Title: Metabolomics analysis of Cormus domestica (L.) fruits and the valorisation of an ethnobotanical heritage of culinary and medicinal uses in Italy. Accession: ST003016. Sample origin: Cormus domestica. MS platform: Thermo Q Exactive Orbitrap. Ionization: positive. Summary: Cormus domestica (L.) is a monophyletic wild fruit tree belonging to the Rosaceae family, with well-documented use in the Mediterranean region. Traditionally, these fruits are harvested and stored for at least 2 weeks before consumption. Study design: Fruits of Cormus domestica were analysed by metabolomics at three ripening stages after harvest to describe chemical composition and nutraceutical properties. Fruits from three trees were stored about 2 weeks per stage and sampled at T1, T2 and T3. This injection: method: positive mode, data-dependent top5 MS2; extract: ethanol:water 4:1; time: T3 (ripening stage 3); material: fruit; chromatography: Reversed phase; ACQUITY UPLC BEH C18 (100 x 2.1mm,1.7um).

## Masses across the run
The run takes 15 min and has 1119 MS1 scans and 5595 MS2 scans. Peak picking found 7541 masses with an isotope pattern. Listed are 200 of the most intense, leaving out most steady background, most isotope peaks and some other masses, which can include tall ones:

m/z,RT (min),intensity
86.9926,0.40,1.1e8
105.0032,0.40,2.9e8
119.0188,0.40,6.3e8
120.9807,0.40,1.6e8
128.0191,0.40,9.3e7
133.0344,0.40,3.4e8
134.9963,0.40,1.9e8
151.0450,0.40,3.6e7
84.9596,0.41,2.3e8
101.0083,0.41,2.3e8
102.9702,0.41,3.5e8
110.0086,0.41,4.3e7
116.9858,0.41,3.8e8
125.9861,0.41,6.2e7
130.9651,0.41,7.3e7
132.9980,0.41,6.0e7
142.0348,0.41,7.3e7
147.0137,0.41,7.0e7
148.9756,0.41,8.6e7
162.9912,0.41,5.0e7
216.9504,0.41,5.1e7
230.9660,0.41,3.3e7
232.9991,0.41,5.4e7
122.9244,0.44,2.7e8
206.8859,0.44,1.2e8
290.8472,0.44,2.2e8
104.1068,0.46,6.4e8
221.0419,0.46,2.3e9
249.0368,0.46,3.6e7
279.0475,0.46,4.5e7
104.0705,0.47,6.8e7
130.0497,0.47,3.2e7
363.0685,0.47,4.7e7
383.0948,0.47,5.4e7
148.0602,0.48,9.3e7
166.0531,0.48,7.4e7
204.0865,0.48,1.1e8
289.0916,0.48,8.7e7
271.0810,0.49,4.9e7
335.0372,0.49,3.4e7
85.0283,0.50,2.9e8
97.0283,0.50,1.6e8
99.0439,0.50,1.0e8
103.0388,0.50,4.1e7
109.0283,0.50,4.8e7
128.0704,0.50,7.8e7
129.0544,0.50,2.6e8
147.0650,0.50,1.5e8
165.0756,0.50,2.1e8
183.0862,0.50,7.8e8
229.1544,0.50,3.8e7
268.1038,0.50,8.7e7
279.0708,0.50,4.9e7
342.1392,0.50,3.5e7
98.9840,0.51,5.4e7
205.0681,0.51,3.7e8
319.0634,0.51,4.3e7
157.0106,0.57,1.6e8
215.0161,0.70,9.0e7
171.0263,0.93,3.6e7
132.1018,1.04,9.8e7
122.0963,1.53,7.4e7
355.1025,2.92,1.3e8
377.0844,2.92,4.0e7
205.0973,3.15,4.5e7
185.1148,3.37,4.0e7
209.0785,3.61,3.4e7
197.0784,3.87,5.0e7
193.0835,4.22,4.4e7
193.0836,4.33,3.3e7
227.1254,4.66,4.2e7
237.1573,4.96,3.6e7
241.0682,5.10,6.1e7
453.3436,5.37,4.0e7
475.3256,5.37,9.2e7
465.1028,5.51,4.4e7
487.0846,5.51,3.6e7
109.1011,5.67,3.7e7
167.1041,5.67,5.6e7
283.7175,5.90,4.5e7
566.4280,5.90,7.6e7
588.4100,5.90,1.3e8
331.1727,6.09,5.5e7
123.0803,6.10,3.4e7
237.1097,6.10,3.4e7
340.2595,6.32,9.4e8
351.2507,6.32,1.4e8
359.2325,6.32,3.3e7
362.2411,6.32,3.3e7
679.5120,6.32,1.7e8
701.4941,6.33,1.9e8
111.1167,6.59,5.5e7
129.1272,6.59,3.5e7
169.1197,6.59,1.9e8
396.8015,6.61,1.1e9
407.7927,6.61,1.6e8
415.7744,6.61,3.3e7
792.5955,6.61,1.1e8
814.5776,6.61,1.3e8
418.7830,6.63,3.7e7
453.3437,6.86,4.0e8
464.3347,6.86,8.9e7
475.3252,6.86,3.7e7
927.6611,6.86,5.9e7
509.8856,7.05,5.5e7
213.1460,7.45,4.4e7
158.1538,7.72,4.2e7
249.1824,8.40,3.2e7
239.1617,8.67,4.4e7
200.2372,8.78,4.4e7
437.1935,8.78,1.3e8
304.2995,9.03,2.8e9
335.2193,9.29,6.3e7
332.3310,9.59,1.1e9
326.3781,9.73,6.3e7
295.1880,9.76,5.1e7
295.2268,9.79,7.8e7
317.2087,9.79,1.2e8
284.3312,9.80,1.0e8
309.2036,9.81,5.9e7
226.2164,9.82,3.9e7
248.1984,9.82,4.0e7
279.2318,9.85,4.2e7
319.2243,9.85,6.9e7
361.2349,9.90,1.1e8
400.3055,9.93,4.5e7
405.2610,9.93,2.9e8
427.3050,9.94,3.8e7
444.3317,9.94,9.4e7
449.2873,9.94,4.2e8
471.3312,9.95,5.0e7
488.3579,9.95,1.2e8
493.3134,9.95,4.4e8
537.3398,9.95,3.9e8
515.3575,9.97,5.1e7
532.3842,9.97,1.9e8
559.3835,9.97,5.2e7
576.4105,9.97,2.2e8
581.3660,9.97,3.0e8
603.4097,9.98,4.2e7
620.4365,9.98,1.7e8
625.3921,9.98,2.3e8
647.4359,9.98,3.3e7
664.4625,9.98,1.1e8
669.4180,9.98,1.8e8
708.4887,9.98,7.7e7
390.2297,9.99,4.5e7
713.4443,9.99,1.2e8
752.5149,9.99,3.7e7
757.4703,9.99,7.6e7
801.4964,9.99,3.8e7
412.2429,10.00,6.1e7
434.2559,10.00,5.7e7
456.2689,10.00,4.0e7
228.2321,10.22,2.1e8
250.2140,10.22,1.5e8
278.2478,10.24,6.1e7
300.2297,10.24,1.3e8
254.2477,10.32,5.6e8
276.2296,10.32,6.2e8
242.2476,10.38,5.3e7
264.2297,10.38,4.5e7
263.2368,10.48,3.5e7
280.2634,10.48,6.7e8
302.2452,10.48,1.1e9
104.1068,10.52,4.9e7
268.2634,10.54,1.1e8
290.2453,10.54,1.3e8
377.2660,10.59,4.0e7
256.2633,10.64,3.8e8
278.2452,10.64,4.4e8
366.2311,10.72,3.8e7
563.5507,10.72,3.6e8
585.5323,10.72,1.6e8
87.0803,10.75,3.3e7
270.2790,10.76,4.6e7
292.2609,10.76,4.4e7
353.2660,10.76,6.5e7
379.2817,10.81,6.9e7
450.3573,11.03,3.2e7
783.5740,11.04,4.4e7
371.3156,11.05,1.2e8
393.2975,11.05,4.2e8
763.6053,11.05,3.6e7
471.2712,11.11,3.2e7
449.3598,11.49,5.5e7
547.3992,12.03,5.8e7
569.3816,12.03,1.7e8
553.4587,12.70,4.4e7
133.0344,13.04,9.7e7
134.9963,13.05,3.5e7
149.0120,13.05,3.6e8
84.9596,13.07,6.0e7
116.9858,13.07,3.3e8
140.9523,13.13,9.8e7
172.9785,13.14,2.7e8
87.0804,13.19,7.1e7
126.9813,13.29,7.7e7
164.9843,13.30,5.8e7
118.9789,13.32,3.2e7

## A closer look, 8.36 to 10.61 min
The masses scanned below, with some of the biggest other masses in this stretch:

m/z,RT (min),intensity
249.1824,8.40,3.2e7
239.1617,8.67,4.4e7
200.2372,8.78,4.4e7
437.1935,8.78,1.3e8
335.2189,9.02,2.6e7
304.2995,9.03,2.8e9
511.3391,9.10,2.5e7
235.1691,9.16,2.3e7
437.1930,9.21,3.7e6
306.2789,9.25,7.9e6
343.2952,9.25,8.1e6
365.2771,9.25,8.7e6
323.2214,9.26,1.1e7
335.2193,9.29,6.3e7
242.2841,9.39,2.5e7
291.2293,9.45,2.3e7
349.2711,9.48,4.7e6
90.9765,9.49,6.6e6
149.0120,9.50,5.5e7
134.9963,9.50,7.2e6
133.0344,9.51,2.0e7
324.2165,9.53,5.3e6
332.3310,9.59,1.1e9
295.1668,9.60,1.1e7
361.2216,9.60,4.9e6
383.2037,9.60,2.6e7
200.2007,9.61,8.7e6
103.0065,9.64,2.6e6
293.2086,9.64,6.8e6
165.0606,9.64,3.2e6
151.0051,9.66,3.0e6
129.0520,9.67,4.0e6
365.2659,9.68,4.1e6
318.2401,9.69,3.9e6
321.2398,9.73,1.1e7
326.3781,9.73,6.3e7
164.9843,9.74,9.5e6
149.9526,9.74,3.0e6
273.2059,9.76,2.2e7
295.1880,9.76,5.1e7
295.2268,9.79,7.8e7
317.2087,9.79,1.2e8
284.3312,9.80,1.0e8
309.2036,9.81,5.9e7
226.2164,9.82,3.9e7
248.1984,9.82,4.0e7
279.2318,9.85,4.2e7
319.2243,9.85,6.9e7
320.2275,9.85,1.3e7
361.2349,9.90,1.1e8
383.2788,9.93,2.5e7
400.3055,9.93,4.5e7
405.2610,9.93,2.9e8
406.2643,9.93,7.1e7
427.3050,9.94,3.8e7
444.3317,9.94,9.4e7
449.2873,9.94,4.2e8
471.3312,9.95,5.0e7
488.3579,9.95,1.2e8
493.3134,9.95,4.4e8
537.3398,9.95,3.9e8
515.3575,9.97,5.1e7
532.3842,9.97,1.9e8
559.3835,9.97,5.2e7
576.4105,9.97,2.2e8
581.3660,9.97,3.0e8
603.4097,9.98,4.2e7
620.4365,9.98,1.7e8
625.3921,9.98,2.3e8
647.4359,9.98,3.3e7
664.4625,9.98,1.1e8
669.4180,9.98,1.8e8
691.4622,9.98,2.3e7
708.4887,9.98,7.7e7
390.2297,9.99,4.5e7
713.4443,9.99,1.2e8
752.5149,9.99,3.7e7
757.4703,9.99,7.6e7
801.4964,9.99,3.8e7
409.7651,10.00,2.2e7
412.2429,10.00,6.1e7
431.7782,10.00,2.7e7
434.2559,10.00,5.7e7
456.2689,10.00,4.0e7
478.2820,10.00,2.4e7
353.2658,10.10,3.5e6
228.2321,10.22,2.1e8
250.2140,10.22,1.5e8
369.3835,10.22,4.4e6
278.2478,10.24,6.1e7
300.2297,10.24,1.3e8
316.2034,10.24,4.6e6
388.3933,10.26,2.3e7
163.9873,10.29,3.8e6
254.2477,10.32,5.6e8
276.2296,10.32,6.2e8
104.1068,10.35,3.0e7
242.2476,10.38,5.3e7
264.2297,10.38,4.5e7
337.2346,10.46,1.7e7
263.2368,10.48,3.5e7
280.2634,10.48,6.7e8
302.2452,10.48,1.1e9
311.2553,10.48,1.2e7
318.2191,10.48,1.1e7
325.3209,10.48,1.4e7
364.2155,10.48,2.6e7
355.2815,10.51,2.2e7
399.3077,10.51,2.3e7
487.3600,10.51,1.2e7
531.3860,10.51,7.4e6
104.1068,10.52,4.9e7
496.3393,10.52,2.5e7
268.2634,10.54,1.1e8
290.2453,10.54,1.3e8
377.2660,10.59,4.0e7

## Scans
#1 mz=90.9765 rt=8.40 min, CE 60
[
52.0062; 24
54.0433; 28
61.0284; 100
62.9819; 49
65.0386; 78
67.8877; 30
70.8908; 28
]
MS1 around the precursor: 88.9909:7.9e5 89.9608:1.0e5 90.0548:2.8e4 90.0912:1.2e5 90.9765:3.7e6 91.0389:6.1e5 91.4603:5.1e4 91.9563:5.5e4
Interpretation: Precursor loses CO to 62.9819. Formula: undetermined. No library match.

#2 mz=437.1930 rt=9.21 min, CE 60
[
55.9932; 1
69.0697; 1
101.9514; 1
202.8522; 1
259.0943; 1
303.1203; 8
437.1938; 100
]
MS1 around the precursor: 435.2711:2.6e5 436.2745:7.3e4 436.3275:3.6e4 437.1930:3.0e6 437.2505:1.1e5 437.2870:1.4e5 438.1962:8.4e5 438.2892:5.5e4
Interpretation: Likely formula C24H30O6 ([M+Na]+, ion C24H30NaO6+). Estimated probability 0.95.
Possible structures for C24H30O6 [M+Na]+ (probability): Dimethyldibenzylidene sorbitol, Cc1ccc(C2OC3COC(c4ccc(C)c(C)c4)OC3C(C(O)CO)O2)cc1C (0.23); CCc1ccc(C2OC3COC(c4ccc(CC)cc4)OC3C(C(O)CO)O2)cc1 (0.05); Cc1ccc(C2OC3COC(c4ccc(C)cc4C)OC3C(C(O)CO)O2)c(C)c1 (0.05); Cc1ccc(C2OCC(C3OC(c4ccc(C)c(C)c4)OC3C(O)CO)O2)cc1C (0.04); none of these (0.63)
Peak formulas, by exact mass: 437.1938 C24H30NaO6+ precursor; 303.1203 C15H20NaO5+ (loss of C9H10O); 259.0943 C13H16NaO4+ (loss of C11H14O2); 69.0697 C5H9+

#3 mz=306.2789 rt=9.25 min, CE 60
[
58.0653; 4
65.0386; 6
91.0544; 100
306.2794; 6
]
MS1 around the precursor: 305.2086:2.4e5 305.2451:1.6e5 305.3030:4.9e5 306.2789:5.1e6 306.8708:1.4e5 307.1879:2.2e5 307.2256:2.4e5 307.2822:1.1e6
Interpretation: Likely formula C20H36NO ([M]+, ion C20H36NO+). Estimated probability 0.84. Likely class: Benzene and substituted derivatives.
Possible structures for C20H36NO [M]+ (probability): CCCCCCCCCCCC[N+](C)(O)Cc1ccccc1 (in silico) (0.07); C[N+](C)(CCCCCCCCCCCO)Cc1ccccc1 (in silico) (0.06); none of these (0.87)
Peak formulas, by exact mass: 306.2794 C20H36NO+ precursor; 91.0544 C7H7+; 65.0386 C5H5+; 58.0653 C3H8N+

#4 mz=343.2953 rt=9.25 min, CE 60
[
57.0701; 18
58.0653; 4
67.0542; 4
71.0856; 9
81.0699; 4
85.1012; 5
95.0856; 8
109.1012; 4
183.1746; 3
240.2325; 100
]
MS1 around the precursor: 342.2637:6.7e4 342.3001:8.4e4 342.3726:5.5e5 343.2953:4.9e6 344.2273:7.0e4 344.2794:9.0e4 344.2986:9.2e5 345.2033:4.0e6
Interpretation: [M+H]+, C19H38N2O3, CCCCCCCCCCCC(=O)NCCC[N+](C)(C)CC(=O)[O-], Lauramidopropyl betaine [level 2] Chain, branch and double-bond positions are not determined.
Peak formulas, by exact mass: 240.2325 C15H30NO+ (loss of C4H9NO2); 183.1746 C12H23O+ (loss of C7H16N2O2); 109.1012 C8H13+; 95.0856 C7H11+; 85.1012 C6H13+; 81.0699 C6H9+; 71.0856 C5H11+; 67.0542 C5H7+; 58.0653 C3H8N+; 57.0701 C4H9+

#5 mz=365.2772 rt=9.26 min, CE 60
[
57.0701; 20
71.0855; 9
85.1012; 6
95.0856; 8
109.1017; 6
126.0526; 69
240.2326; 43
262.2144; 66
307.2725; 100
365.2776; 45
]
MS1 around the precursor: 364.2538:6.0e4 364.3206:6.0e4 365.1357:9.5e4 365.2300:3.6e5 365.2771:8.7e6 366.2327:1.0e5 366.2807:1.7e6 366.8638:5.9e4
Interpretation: Comes out with scan 4, and together they fit one molecule, C19H38N2O3, as [M+H]+ there and [M+Na]+ here. Lauramidopropyl betaine, CCCCCCCCCCCC(=O)NCCC[N+](C)(C)CC(=O)[O-] or a close isomer (C19H38N2O3, [M+Na]+). Estimated probability 0.92. Likely class: Carboxylic acids and derivatives.
Peak formulas, by exact mass: 365.2776 C19H38N2NaO3+ precursor; 307.2725 C17H36N2NaO+ (loss of C2H2O2); 262.2144 C15H29NNaO+ (loss of C4H9NO2); 240.2326 C15H30NO+ (loss of C4H8NNaO2); 126.0526 C4H9NNaO2+; 109.1017 C8H13+; 95.0856 C7H11+; 85.1012 C6H13+; 71.0855 C5H11+; 57.0701 C4H9+

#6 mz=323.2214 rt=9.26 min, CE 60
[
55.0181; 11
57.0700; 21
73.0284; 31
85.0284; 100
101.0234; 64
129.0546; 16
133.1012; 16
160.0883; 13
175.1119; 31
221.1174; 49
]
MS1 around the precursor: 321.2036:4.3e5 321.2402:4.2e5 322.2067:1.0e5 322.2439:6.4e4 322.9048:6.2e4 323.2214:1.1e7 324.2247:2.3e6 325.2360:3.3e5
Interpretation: Likely formula C19H30O4 ([M+H]+, ion C19H31O4+). Estimated probability 0.89.
Peak formulas, by exact mass: 221.1174 C13H17O3+ (loss of C6H14O); 175.1119 C12H15O+ (loss of C7H16O3); 160.0883 C11H12O+•; 133.1012 C10H13+ (loss of C9H18O4); 129.0546 C6H9O3+ (loss of C13H22O); 101.0234 C4H5O3+; 85.0284 C4H5O2+; 73.0284 C3H5O2+; 57.0700 C4H9+; 55.0181 C3H3O+

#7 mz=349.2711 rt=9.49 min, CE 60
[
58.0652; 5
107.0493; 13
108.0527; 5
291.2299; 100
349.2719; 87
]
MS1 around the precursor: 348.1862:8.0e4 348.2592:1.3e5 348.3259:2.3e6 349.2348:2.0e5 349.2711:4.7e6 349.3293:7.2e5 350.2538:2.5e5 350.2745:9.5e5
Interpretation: Small ions: 107.0493 C7H7O+, 58.0652 C3H8N+. Formula candidates: C20H38NaO3+, score 0.21. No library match.

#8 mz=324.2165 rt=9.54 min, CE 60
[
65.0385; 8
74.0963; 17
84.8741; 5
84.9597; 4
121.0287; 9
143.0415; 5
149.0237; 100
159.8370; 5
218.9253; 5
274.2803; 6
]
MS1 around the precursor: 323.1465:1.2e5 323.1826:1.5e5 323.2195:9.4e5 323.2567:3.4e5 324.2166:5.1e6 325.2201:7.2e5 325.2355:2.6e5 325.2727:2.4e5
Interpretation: Composition C18H30NO4+; not identified further. Estimated probability 1.00. Likely class: Benzene and substituted derivatives.
Peak formulas, by exact mass: 149.0237 C8H5O3+; 121.0287 C7H5O2+; 74.0963 C4H12N+; 65.0385 C5H5+

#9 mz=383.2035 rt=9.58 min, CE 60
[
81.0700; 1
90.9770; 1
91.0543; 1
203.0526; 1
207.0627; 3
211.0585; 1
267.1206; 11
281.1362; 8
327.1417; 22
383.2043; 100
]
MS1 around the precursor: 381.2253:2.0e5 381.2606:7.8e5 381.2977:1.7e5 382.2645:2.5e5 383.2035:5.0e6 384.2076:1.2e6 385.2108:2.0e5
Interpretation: [M+Na]+ of C18H32O7, probably Tributyl citrate, CCCCOC(=O)CC(O)(CC(=O)OCCCC)C(=O)OCCCC. Estimated probability 0.86. Likely class: Carboxylic acids and derivatives.
Possible structures for C18H32O7 [M+Na]+ (probability): Tributyl citrate, CCCCOC(=O)CC(O)(CC(=O)OCCCC)C(=O)OCCCC (0.86); tris(2-methylpropyl) 2-hydroxypropane-1,2,3-tricarboxylate, CC(C)COC(=O)CC(O)(CC(=O)OCC(C)C)C(=O)OCC(C)C (0.06); none of these (0.08)
Peak formulas, by exact mass: 383.2043 C18H32NaO7+ precursor; 327.1417 C14H24NaO7+ (loss of C4H8); 281.1362 C13H22NaO5+ (loss of C5H10O2); 267.1206 C12H20NaO5+ (loss of C6H12O2); 211.0585 C8H12NaO5+ (loss of C10H20O2); 207.0627 C9H12NaO4+ (loss of C9H20O3); 203.0526 C6H12NaO6+ (loss of C12H20O); 91.0543 C7H7+; 81.0700 C6H9+

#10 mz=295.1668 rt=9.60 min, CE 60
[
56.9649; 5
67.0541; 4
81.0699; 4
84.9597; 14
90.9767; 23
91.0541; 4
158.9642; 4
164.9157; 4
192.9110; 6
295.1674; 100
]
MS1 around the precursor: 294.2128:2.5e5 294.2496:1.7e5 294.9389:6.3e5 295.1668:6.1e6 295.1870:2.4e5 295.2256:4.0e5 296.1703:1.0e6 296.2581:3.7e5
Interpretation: Ion formula probably C18H24NaO2+. This ion alone may not settle the call.

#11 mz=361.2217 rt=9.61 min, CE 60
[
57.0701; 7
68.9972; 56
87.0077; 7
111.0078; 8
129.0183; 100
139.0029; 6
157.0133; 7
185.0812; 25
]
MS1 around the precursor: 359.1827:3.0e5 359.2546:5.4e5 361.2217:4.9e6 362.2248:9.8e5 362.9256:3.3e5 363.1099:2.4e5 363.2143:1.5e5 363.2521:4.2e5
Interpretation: Appears at about the same time as scan 9, and the two masses fit one molecule, C18H32O7, as [M+Na]+ there and [M+H]+ here. Tributyl citrate, C18H32O7, [M+H]+, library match (level 2). SMILES CCCCOC(=O)CC(O)(CC(=O)OCCCC)C(=O)OCCCC. Compound class: Organic acids and derivatives > Carboxylic acids and derivatives.
Peak formulas, by exact mass: 185.0812 C9H13O4+ (loss of C9H20O3); 157.0133 C6H5O5+; 129.0183 C5H5O4+; 111.0078 C5H3O3+; 87.0077 C3H3O3+; 68.9972 C3HO2+; 57.0701 C4H9+ (*CCCC)

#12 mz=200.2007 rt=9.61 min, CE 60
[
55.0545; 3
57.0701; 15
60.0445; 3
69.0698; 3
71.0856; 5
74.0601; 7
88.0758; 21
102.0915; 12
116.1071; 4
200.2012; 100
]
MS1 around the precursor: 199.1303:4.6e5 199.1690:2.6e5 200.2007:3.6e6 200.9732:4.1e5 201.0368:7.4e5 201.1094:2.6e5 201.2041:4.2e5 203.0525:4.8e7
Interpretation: [M+H]+ of C12H25NO; probably Dodecanamide, CCCCCCCCCCCC(N)=O or a near isomer. Estimated probability 0.76. Likely class: Fatty Acyls.
Peak formulas, by exact mass: 200.2012 C12H26NO+ precursor; 116.1071 C6H14NO+ (loss of C6H12); 102.0915 C5H12NO+ (loss of C7H14); 88.0758 C4H10NO+ (loss of C8H16); 74.0601 C3H8NO+ (loss of C9H18); 71.0856 C5H11+ (loss of C7H15NO); 69.0698 C5H9+ (loss of C7H17NO); 60.0445 C2H6NO+ (loss of C10H20); 57.0701 C4H9+ (loss of C8H17NO); 55.0545 C4H7+ (loss of C8H19NO)

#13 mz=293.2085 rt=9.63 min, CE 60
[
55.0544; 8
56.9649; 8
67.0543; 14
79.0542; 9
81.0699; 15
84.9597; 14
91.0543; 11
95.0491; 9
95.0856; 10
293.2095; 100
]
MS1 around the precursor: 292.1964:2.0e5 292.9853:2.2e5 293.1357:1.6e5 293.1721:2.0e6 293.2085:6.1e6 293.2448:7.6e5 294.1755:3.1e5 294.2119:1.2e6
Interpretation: Small ions: 95.0856 C7H11+, 91.0543 C7H7+, 81.0699 C6H9+, 79.0542 C6H7+, 67.0543 C5H7+, 55.0544 C4H7+. Possible markers: 91.0543 (benzyl or tropylium). Formula: undetermined. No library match.

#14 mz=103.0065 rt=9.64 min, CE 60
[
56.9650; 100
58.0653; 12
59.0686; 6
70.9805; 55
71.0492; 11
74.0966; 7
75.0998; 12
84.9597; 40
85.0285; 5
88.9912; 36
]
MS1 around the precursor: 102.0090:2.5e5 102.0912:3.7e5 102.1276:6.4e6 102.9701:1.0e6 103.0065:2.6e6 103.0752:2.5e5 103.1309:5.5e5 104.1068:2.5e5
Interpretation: Likely calcium adduct ion: CaC2H7O2+. Estimated probability 0.87.

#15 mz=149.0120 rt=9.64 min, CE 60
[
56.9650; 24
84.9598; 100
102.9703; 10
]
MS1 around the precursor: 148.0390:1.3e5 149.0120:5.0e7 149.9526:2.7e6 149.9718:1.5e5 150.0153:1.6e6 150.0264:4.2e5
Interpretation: Likely calcium adduct ion: CaC3H9O4+. Estimated probability 0.96.

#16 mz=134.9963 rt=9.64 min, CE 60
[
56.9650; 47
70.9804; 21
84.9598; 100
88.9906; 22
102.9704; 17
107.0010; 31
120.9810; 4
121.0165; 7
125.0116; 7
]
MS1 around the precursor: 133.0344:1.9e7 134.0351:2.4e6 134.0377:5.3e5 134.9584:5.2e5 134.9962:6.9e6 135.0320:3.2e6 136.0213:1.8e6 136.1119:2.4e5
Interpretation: Likely calcium adduct ion: CaC2H7O4+. Estimated probability 0.78.

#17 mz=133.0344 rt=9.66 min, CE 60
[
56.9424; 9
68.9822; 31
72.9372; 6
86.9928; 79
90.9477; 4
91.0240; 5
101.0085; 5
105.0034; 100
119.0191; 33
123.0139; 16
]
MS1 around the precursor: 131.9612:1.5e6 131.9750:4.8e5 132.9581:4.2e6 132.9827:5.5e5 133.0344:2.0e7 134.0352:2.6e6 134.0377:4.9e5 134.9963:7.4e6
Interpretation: Likely magnesium adduct ion: MgC3H9O4+. Estimated probability 0.97.

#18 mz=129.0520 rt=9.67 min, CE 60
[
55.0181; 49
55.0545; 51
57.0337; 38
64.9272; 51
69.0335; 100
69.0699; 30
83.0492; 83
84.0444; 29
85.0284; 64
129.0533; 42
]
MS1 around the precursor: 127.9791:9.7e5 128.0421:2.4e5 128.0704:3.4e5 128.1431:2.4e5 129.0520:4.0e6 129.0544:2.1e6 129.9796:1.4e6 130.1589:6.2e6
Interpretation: Composition C4H10NaO3+; not identified further. A better scan would help confirm this.

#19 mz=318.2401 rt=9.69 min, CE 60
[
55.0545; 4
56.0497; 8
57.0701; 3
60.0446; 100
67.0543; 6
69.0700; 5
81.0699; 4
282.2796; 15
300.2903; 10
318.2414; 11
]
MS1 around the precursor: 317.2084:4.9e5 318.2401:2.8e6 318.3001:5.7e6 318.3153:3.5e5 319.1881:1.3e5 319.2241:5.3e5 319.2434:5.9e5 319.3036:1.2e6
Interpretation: Small ions: 67.0543 C5H7+, 60.0446 C2H6NO+, 56.0497 C3H6N+. Formula candidates: C18H33NNaO2+, score 0.11. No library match. The spectrum may be mixed.

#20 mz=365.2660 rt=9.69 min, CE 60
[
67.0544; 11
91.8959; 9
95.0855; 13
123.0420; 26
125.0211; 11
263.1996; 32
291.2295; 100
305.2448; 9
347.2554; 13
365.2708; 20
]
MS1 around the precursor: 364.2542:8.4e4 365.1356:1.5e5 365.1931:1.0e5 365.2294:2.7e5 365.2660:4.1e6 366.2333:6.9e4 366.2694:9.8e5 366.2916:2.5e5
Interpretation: Ion formula probably C20H38NaO4+. Estimated probability 0.61.
Peak formulas, by exact mass: 365.2708 C20H38NaO4+ precursor; 347.2554 C20H36NaO3+ (loss of H2O); 305.2448 C18H34NaO2+ (loss of C2H4O2); 291.2295 C17H32NaO2+ (loss of C3H6O2); 125.0211 C4H6NaO3+; 123.0420 C5H8NaO2+; 95.0855 C7H11+; 67.0544 C5H7+

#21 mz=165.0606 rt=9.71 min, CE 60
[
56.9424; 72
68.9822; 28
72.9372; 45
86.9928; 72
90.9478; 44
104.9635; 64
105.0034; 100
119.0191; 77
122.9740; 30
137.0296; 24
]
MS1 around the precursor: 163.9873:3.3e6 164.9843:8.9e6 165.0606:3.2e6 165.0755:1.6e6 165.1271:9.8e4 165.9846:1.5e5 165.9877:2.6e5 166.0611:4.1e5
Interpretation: Likely magnesium adduct ion: MgC4H13O5+. Estimated probability 0.82. The spectrum may be mixed.

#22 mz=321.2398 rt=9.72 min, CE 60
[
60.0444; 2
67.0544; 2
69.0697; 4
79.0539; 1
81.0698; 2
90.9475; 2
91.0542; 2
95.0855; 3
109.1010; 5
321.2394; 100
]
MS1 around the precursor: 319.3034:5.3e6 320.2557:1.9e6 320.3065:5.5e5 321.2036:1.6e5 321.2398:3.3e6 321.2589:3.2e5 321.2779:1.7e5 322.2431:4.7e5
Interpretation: Ion formula probably C18H34NaO3+. Estimated probability 0.56.
Possible structures for C18H34O3 [M+Na]+ (probability): FA 18:1+1O, CCCCCCCCC1OC1CCCCCCCC(=O)O (0.08); 12-Oxooctadecanoic acid, CCCCCCC(=O)CCCCCCCCCCC(=O)O (0.04); none of these (0.88)
Peak formulas, by exact mass: 321.2394 C18H34NaO3+ precursor; 109.1010 C8H13+; 95.0855 C7H11+; 91.0542 C7H7+; 81.0698 C6H9+; 79.0539 C6H7+; 69.0697 C5H9+; 67.0544 C5H7+

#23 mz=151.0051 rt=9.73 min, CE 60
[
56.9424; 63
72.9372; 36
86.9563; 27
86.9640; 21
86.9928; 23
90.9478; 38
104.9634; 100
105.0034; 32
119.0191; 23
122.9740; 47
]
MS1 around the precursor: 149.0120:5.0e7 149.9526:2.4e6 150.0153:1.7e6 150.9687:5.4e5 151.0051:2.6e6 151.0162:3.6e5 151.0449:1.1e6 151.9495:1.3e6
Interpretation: Likely inorganic or metal-containing ion. Estimated probability 0.80. The spectrum may be mixed.

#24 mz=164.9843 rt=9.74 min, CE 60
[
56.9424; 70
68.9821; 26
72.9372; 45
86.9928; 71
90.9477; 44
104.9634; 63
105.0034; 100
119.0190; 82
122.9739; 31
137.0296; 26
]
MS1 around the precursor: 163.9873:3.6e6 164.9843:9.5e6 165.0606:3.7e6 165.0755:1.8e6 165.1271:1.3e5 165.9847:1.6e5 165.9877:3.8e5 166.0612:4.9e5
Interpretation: Likely inorganic or metal-containing ion. Estimated probability 0.80.

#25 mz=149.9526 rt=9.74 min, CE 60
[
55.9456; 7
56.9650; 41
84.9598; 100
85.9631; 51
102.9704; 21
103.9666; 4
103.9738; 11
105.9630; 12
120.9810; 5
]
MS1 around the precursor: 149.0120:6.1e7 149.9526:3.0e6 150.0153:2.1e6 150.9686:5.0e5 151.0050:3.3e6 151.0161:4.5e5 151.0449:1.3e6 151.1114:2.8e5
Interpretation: Likely inorganic or metal-containing ion. Estimated probability 0.80.

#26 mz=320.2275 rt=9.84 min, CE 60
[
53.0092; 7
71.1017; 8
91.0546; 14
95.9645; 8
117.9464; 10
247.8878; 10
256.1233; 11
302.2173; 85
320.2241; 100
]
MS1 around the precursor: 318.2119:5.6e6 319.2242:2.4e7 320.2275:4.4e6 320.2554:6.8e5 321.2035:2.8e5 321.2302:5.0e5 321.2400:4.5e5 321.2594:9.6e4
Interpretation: Ion formula probably C18H32NaO3+. What was isolated is the M+1 isotope of that ion.

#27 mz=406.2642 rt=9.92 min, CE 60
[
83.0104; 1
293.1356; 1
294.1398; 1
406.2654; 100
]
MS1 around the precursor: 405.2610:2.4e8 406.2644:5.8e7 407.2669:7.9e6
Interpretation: [M+Na]+ of C22H38O5, probably Triton X-45(n=4), CC(C)(C)CC(C)(C)c1ccc(OCCOCCOCCOCCO)cc1. What was isolated is the M+1 isotope of that ion. Estimated probability 0.72.

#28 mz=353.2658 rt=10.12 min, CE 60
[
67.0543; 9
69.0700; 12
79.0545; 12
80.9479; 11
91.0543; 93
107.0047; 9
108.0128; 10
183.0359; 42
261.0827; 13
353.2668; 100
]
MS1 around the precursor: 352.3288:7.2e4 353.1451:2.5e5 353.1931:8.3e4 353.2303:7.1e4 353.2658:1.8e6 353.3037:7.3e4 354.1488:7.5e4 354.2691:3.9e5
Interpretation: Small ions: 91.0543 C7H7+, 79.0545 C6H7+, 69.0700 C5H9+, 67.0543 C5H7+. Possible markers: 91.0543 (benzyl or tropylium). Formula: undetermined. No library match.

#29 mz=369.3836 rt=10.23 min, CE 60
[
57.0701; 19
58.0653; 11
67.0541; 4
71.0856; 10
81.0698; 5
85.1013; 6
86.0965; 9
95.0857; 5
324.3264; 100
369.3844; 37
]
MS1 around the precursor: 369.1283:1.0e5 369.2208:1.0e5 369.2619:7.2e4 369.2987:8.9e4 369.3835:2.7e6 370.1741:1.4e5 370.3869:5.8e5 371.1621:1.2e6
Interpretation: [M+H]+ of C23H48N2O; probably Stearamidopropyl dimethylamine, CCCCCCCCCCCCCCCCCC(=O)NCCCN(C)C or a near isomer. Estimated probability 0.72. Likely class: Fatty Acyls.
Peak formulas, by exact mass: 369.3844 C23H49N2O+ precursor; 324.3264 C21H42NO+ (loss of C2H7N); 95.0857 C7H11+; 86.0965 C5H12N+; 85.1013 C6H13+; 81.0698 C6H9+; 71.0856 C5H11+; 67.0541 C5H7+; 58.0653 C3H8N+; 57.0701 C4H9+

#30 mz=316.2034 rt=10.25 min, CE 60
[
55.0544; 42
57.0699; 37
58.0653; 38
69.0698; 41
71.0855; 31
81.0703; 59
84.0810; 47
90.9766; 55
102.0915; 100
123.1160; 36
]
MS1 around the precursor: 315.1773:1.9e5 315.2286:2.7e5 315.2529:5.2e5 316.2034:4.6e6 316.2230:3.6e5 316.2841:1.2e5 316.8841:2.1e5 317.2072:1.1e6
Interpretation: Tentatively the lipid FA 18:3 amide (C18H31NO, [M+K]+). This ion alone may not settle the call. Estimated probability 0.68.
Peak formulas, by exact mass: 123.1160 C9H15+ (loss of C9H16KNO); 102.0915 C5H12NO+; 84.0810 C5H10N+; 81.0703 C6H9+; 71.0855 C5H11+; 69.0698 C5H9+; 58.0653 C3H8N+; 57.0699 C4H9+; 55.0544 C4H7+

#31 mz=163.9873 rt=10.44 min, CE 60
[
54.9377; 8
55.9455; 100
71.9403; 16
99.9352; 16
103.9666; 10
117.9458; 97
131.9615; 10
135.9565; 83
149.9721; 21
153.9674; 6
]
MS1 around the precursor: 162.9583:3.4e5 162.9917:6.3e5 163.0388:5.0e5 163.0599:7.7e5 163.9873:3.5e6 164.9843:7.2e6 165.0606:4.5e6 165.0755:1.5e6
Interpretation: Likely inorganic or metal-containing ion. Estimated probability 0.80.

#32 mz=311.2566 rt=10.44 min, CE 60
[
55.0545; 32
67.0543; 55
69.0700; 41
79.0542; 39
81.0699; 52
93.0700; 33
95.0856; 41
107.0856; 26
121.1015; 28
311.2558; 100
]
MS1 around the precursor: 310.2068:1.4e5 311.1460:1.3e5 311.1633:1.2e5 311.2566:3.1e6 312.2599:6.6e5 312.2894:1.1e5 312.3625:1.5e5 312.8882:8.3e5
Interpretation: Small ions: 121.1015 C9H13+, 107.0856 C8H11+, 95.0856 C7H11+, 93.0700 C7H9+, 81.0699 C6H9+, 79.0542 C6H7+, 69.0700 C5H9+, 67.0543 C5H7+, 55.0545 C4H7+. Formula: undetermined. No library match.

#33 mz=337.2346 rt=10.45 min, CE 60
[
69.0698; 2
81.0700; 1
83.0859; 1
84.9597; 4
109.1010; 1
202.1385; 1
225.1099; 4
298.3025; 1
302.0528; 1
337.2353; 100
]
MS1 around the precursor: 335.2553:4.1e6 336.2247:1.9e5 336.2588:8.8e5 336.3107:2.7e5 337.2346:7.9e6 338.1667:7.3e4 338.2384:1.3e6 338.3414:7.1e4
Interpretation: Composition C18H34NaO4+; not identified further. This ion alone may not settle the call.

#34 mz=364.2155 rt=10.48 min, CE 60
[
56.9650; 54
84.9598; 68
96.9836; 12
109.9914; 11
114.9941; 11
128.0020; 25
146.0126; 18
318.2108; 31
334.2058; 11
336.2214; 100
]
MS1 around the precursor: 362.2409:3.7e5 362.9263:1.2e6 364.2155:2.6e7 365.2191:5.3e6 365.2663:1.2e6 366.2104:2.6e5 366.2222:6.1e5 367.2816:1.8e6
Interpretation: Likely calcium adduct ion: CaC16H37N2O2Cl+. Estimated probability 0.59.

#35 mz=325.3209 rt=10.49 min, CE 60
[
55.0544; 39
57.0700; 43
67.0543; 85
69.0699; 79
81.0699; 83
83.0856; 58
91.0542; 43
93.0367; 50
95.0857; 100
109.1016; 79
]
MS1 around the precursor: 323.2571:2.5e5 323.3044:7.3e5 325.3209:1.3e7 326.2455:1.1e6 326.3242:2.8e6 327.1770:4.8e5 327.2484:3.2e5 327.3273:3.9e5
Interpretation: Small ions: 109.1016 C8H13+, 95.0857 C7H11+, 91.0542 C7H7+, 83.0856 C6H11+, 81.0699 C6H9+, 69.0699 C5H9+, 67.0543 C5H7+, 57.0700 C4H9+, 55.0544 C4H7+. Possible markers: 91.0542 (benzyl or tropylium). Formula candidates: C20H41N2O+, score 0.46. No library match.

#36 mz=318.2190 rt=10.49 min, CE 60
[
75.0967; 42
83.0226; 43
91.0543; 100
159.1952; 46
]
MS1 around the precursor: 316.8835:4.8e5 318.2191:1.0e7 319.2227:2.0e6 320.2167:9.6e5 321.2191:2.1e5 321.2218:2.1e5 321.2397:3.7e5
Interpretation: Composition C18H33KNO+; not identified further. This ion alone may not settle the call. Some main peaks are unassigned, so the spectrum may be mixed.

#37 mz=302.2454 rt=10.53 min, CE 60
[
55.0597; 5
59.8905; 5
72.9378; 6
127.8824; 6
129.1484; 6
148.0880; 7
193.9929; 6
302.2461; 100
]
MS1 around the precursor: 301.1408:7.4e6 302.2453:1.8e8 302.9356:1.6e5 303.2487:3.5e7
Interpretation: Appears at about the same time as scan 36, and together they fit one molecule, C18H33NO, as [M+K]+ there and [M+Na]+ here. The ion is then C18H33NNaO+.

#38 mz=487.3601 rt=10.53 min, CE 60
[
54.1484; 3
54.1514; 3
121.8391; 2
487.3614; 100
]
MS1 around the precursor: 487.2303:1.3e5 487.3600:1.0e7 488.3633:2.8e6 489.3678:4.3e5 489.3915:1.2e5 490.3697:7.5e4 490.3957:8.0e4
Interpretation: Composition C25H52NaO7+; not identified further. This ion alone may not settle the call.

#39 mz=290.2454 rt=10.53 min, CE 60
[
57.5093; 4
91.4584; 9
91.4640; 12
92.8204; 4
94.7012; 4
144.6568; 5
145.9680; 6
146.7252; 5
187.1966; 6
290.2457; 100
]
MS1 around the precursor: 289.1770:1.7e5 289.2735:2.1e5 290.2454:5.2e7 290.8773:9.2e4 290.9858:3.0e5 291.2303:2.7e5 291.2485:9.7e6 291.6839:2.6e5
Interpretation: Composition C17H33NNaO+; not identified further. This ion alone may not settle the call.

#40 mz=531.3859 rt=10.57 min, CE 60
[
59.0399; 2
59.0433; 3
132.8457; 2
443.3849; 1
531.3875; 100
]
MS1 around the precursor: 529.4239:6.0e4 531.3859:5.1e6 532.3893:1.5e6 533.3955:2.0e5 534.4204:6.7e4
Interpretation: Ion formula probably C27H56NaO8+. This ion alone may not settle the call.

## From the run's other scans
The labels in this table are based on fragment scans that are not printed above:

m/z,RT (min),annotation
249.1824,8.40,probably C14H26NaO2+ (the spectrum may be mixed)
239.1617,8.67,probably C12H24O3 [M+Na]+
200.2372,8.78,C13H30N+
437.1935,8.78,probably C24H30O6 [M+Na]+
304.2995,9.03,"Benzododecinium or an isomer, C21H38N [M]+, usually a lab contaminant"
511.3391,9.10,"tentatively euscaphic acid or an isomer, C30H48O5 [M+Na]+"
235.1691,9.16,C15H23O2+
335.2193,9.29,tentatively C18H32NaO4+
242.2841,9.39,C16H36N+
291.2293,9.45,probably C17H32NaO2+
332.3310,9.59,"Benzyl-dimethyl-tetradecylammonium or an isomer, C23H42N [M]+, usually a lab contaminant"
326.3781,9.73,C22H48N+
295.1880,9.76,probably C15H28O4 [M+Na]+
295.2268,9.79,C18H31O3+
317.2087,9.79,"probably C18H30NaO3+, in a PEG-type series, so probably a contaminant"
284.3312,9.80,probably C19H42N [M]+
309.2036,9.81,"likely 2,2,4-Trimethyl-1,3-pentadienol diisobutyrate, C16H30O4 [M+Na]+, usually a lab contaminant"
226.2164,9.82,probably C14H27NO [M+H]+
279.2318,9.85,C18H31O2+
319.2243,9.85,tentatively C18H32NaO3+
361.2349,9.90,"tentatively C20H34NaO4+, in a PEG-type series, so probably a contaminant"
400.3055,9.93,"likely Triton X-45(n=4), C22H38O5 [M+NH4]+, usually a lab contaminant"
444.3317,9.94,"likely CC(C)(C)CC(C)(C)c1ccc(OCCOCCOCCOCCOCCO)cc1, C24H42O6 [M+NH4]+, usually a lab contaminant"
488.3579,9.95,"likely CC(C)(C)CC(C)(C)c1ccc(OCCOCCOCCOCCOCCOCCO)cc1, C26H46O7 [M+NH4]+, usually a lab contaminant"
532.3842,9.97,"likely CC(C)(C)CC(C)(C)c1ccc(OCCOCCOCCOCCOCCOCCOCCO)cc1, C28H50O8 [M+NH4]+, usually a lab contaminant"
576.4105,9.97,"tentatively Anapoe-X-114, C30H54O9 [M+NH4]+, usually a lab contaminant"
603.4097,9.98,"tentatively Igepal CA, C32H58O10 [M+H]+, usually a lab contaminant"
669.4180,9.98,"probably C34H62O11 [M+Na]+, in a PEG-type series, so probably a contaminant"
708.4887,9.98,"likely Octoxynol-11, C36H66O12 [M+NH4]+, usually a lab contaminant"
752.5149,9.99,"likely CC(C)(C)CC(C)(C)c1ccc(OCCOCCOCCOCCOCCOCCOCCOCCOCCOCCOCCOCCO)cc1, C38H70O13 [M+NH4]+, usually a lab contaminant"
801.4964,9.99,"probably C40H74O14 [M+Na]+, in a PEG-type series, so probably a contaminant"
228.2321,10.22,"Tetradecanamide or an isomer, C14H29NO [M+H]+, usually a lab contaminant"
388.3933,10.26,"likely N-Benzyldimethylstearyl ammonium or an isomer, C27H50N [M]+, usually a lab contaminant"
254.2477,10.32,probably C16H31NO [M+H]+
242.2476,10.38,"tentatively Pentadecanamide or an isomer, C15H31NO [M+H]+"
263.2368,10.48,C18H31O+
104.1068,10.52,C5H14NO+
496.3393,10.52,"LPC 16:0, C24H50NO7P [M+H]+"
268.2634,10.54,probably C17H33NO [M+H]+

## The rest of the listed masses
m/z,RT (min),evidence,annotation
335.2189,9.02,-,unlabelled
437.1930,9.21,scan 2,probably C24H30O6 [M+Na]+
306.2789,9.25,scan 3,probably C20H36NO [M]+
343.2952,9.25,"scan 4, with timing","probably [M+H]+ of the molecule that gives 365.2771 (Lauramidopropyl betaine or an isomer), usually a lab contaminant"
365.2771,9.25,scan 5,"Lauramidopropyl betaine or an isomer, C19H38N2O3 [M+Na]+, usually a lab contaminant"
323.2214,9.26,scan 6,probably C19H30O4 [M+H]+
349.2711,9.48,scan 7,unlabelled
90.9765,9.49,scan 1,unlabelled
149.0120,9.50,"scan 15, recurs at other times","probably a calcium adduct ion (perhaps background, or a peak's tail)"
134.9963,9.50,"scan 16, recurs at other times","probably a calcium adduct ion (perhaps background, or a peak's tail)"
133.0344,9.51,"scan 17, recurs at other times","probably a magnesium adduct ion (perhaps background, or a peak's tail)"
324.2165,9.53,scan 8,C18H30NO4+
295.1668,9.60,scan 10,tentatively C18H24NaO2+
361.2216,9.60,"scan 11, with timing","probably [M+H]+ of the molecule that gives 383.2037 (likely Tributyl citrate), usually a lab contaminant"
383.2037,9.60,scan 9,"likely Tributyl citrate, C18H32O7 [M+Na]+, usually a lab contaminant"
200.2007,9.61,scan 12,"likely Dodecanamide or an isomer, C12H25NO [M+H]+, usually a lab contaminant"
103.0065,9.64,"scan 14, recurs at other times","probably a calcium adduct ion (perhaps background, or a peak's tail)"
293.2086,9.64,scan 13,unlabelled
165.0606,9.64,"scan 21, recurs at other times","probably a magnesium adduct ion (perhaps background, or a peak's tail)"
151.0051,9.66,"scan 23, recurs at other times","probably an inorganic or metal-containing ion (perhaps background, or a peak's tail)"
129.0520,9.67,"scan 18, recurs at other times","probably C4H10NaO3+ (perhaps background, or a peak's tail)"
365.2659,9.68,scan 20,tentatively C20H38NaO4+
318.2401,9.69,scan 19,unlabelled
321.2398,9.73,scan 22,tentatively C18H34NaO3+
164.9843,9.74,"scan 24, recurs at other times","probably an inorganic or metal-containing ion (perhaps background, or a peak's tail)"
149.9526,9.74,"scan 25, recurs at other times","probably an inorganic or metal-containing ion (perhaps background, or a peak's tail)"
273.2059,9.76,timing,probably [M+H]+ of the molecule that gives 295.1880 (C15H28O4)
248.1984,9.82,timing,probably [M+Na]+ of the molecule that gives 226.2164 (C14H27NO)
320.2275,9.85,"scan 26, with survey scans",probably an isotope peak of 319.2243
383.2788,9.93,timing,"probably [M+H]+ of the molecule that gives 400.3055 (likely Triton X-45(n=4)), usually a lab contaminant"
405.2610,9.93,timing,"probably [M+Na]+ of the molecule that gives 400.3055 (likely Triton X-45(n=4)), usually a lab contaminant"
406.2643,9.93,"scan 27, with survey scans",probably an isotope peak of 405.2610
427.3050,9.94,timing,"probably [M+H]+ of the molecule that gives 444.3317 (likely CC(C)(C)CC(C)(C)c1ccc(OCCOCCOCCOCCOCCO)cc1), usually a lab contaminant"
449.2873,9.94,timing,"probably [M+Na]+ of the molecule that gives 444.3317 (likely CC(C)(C)CC(C)(C)c1ccc(OCCOCCOCCOCCOCCO)cc1), usually a lab contaminant"
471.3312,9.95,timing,"probably [M+H]+ of the molecule that gives 488.3579 (C26H46O7), usually a lab contaminant"
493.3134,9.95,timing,"probably [M+Na]+ of the molecule that gives 488.3579 (C26H46O7), usually a lab contaminant"
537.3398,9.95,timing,"probably [M+Na]+ of the molecule that gives 532.3842 (C28H50O8), usually a lab contaminant"
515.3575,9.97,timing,"probably [M+H]+ of the molecule that gives 532.3842 (C28H50O8), usually a lab contaminant"
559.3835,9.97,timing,"probably [M+H]+ of the molecule that gives 576.4105 (tentatively Anapoe-X-114), usually a lab contaminant"
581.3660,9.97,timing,"probably [M+Na]+ of the molecule that gives 576.4105 (tentatively Anapoe-X-114), usually a lab contaminant"
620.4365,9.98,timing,"probably [M+NH4]+ of the molecule that gives 603.4097 (tentatively Igepal CA), usually a lab contaminant"
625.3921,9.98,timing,"probably [M+Na]+ of the molecule that gives 603.4097 (tentatively Igepal CA), usually a lab contaminant"
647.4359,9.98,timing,"probably [M+H]+ of the molecule that gives 669.4180 (C34H62O11), in a PEG-type series, so probably a contaminant"
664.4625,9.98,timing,"probably [M+NH4]+ of the molecule that gives 669.4180 (C34H62O11), in a PEG-type series, so probably a contaminant"
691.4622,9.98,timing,"probably [M+H]+ of the molecule that gives 708.4887 (likely Octoxynol-11), usually a lab contaminant"
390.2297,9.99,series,"probably a PEG-type polymer or detergent, one of a series with steps of C2H4O"
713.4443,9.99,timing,"probably [M+Na]+ of the molecule that gives 708.4887 (likely Octoxynol-11), usually a lab contaminant"
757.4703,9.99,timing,"probably [M+Na]+ of the molecule that gives 752.5149 (C38H70O13), usually a lab contaminant"
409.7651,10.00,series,"probably a PEG-type polymer or detergent, one of a series with steps of C2H4O"
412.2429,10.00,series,"probably a PEG-type polymer or detergent, one of a series with steps of C2H4O"
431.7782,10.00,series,"probably a PEG-type polymer or detergent, one of a series with steps of C2H4O"
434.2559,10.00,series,"probably a PEG-type polymer or detergent, one of a series with steps of C2H4O"
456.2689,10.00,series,"probably a PEG-type polymer or detergent, one of a series with steps of C2H4O"
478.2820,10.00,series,"probably a PEG-type polymer or detergent, one of a series with steps of C2H4O"
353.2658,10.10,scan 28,unlabelled
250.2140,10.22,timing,"probably [M+Na]+ of the molecule that gives 228.2321 (Tetradecanamide or an isomer), usually a lab contaminant"
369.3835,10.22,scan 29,"likely Stearamidopropyl dimethylamine or an isomer, C23H48N2O [M+H]+, usually a lab contaminant"
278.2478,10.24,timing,probably [M+H]+ of the molecule that gives 316.2034 (tentatively FA 18:3 amide)
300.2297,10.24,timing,probably [M+Na]+ of the molecule that gives 316.2034 (tentatively FA 18:3 amide)
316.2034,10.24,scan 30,"tentatively FA 18:3 amide, C18H31NO [M+K]+"
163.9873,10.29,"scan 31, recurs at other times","probably an inorganic or metal-containing ion (perhaps background, or a peak's tail)"
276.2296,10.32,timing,probably [M+Na]+ of the molecule that gives 254.2477 (C16H31NO)
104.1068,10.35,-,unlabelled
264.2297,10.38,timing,probably [M+Na]+ of the molecule that gives 242.2476 (tentatively Pentadecanamide or an isomer)
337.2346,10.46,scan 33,probably C18H34NaO4+
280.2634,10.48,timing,probably [M+H]+ of the molecule that gives 302.2452 (C18H33NO)
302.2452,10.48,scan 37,"probably C18H33NNaO+, which with 280.2634 and 318.2191 fits [M+Na]+ of C18H33NO"
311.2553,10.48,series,"probably a PEG-type polymer or detergent, one of a series with steps of C2H4O"
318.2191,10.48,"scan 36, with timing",probably [M+K]+ of the molecule that gives 302.2452 (C18H33NO)
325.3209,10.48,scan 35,unlabelled
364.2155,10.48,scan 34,probably a calcium adduct ion
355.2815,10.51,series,"probably a PEG-type polymer or detergent, one of a series with steps of C2H4O"
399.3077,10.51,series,"probably a PEG-type polymer or detergent, one of a series with steps of C2H4O"
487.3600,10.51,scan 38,"probably C25H52NaO7+, in a PEG-type series, so probably a contaminant"
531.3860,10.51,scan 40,"tentatively C27H56NaO8+, in a PEG-type series, so probably a contaminant"
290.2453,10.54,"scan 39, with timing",probably [M+Na]+ of the molecule that gives 268.2634 (C17H33NO)
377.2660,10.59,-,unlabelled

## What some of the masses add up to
- At 9.25 min, 2 masses probably come from one molecule, Lauramidopropyl betaine or an isomer (C19H38N2O3), usually a lab contaminant: 365.2771 [M+Na]+ and 343.2952 [M+H]+.
- At 9.60 min, 2 masses probably come from one molecule, likely Tributyl citrate (C18H32O7), usually a lab contaminant: 383.2037 [M+Na]+ and 361.2216 [M+H]+.
- At 9.76 min, 2 masses probably come from one molecule, C15H28O4: 295.1880 [M+Na]+ and 273.2059 [M+H]+.
- At 9.82 min, 2 masses probably come from one molecule, C14H27NO: 226.2164 [M+H]+ and 248.1984 [M+Na]+.
- At 9.93 min, 3 masses probably come from one molecule, likely Triton X-45(n=4) (C22H38O5), usually a lab contaminant: 400.3055 [M+NH4]+, 383.2788 [M+H]+ and 405.2610 [M+Na]+.
- At 9.94 min, 3 masses probably come from one molecule, likely CC(C)(C)CC(C)(C)c1ccc(OCCOCCOCCOCCOCCO)cc1 (C24H42O6), usually a lab contaminant: 444.3317 [M+NH4]+, 427.3050 [M+H]+ and 449.2873 [M+Na]+.
- At 9.95 min, 3 masses probably come from one molecule, likely CC(C)(C)CC(C)(C)c1ccc(OCCOCCOCCOCCOCCOCCO)cc1 (C26H46O7), usually a lab contaminant: 488.3579 [M+NH4]+, 471.3312 [M+H]+ and 493.3134 [M+Na]+.
- At 9.97 min, 3 masses probably come from one molecule, likely CC(C)(C)CC(C)(C)c1ccc(OCCOCCOCCOCCOCCOCCOCCO)cc1 (C28H50O8), usually a lab contaminant: 532.3842 [M+NH4]+, 515.3575 [M+H]+ and 537.3398 [M+Na]+.
- At 9.97 min, 3 masses probably come from one molecule, tentatively Anapoe-X-114 (C30H54O9), usually a lab contaminant: 576.4105 [M+NH4]+, 559.3835 [M+H]+ and 581.3660 [M+Na]+.
- At 9.98 min, 3 masses probably come from one molecule, likely Octoxynol-11 (C36H66O12), usually a lab contaminant: 708.4887 [M+NH4]+, 691.4622 [M+H]+ and 713.4443 [M+Na]+.
- At 9.98 min, 3 masses probably come from one molecule, tentatively Igepal CA (C32H58O10), usually a lab contaminant: 603.4097 [M+H]+, 625.3921 [M+Na]+ and 620.4365 [M+NH4]+.
- At 9.98 min, 3 masses probably come from one molecule, C34H62O11, in a PEG-type series, so probably a contaminant: 669.4180 [M+Na]+, 647.4359 [M+H]+ and 664.4625 [M+NH4]+.
- At 9.99 min, 2 masses probably come from one molecule, likely CC(C)(C)CC(C)(C)c1ccc(OCCOCCOCCOCCOCCOCCOCCOCCOCCOCCOCCOCCO)cc1 (C38H70O13), usually a lab contaminant: 752.5149 [M+NH4]+ and 757.4703 [M+Na]+.
- At 10.22 min, 2 masses probably come from one molecule, Tetradecanamide or an isomer (C14H29NO), usually a lab contaminant: 228.2321 [M+H]+ and 250.2140 [M+Na]+.
- At 10.24 min, 3 masses probably come from one molecule, tentatively FA 18:3 amide (C18H31NO): 316.2034 [M+K]+, 278.2478 [M+H]+ and 300.2297 [M+Na]+.
- At 10.32 min, 2 masses probably come from one molecule, C16H31NO: 254.2477 [M+H]+ and 276.2296 [M+Na]+.
- At 10.38 min, 2 masses probably come from one molecule, tentatively Pentadecanamide or an isomer (C15H31NO): 242.2476 [M+H]+ and 264.2297 [M+Na]+.
- At 10.48 min, 3 masses probably come from one molecule, C18H33NO: 302.2452 [M+Na]+, 280.2634 [M+H]+ and 318.2191 [M+K]+.
- At 10.54 min, 2 masses probably come from one molecule, C17H33NO: 268.2634 [M+H]+ and 290.2453 [M+Na]+.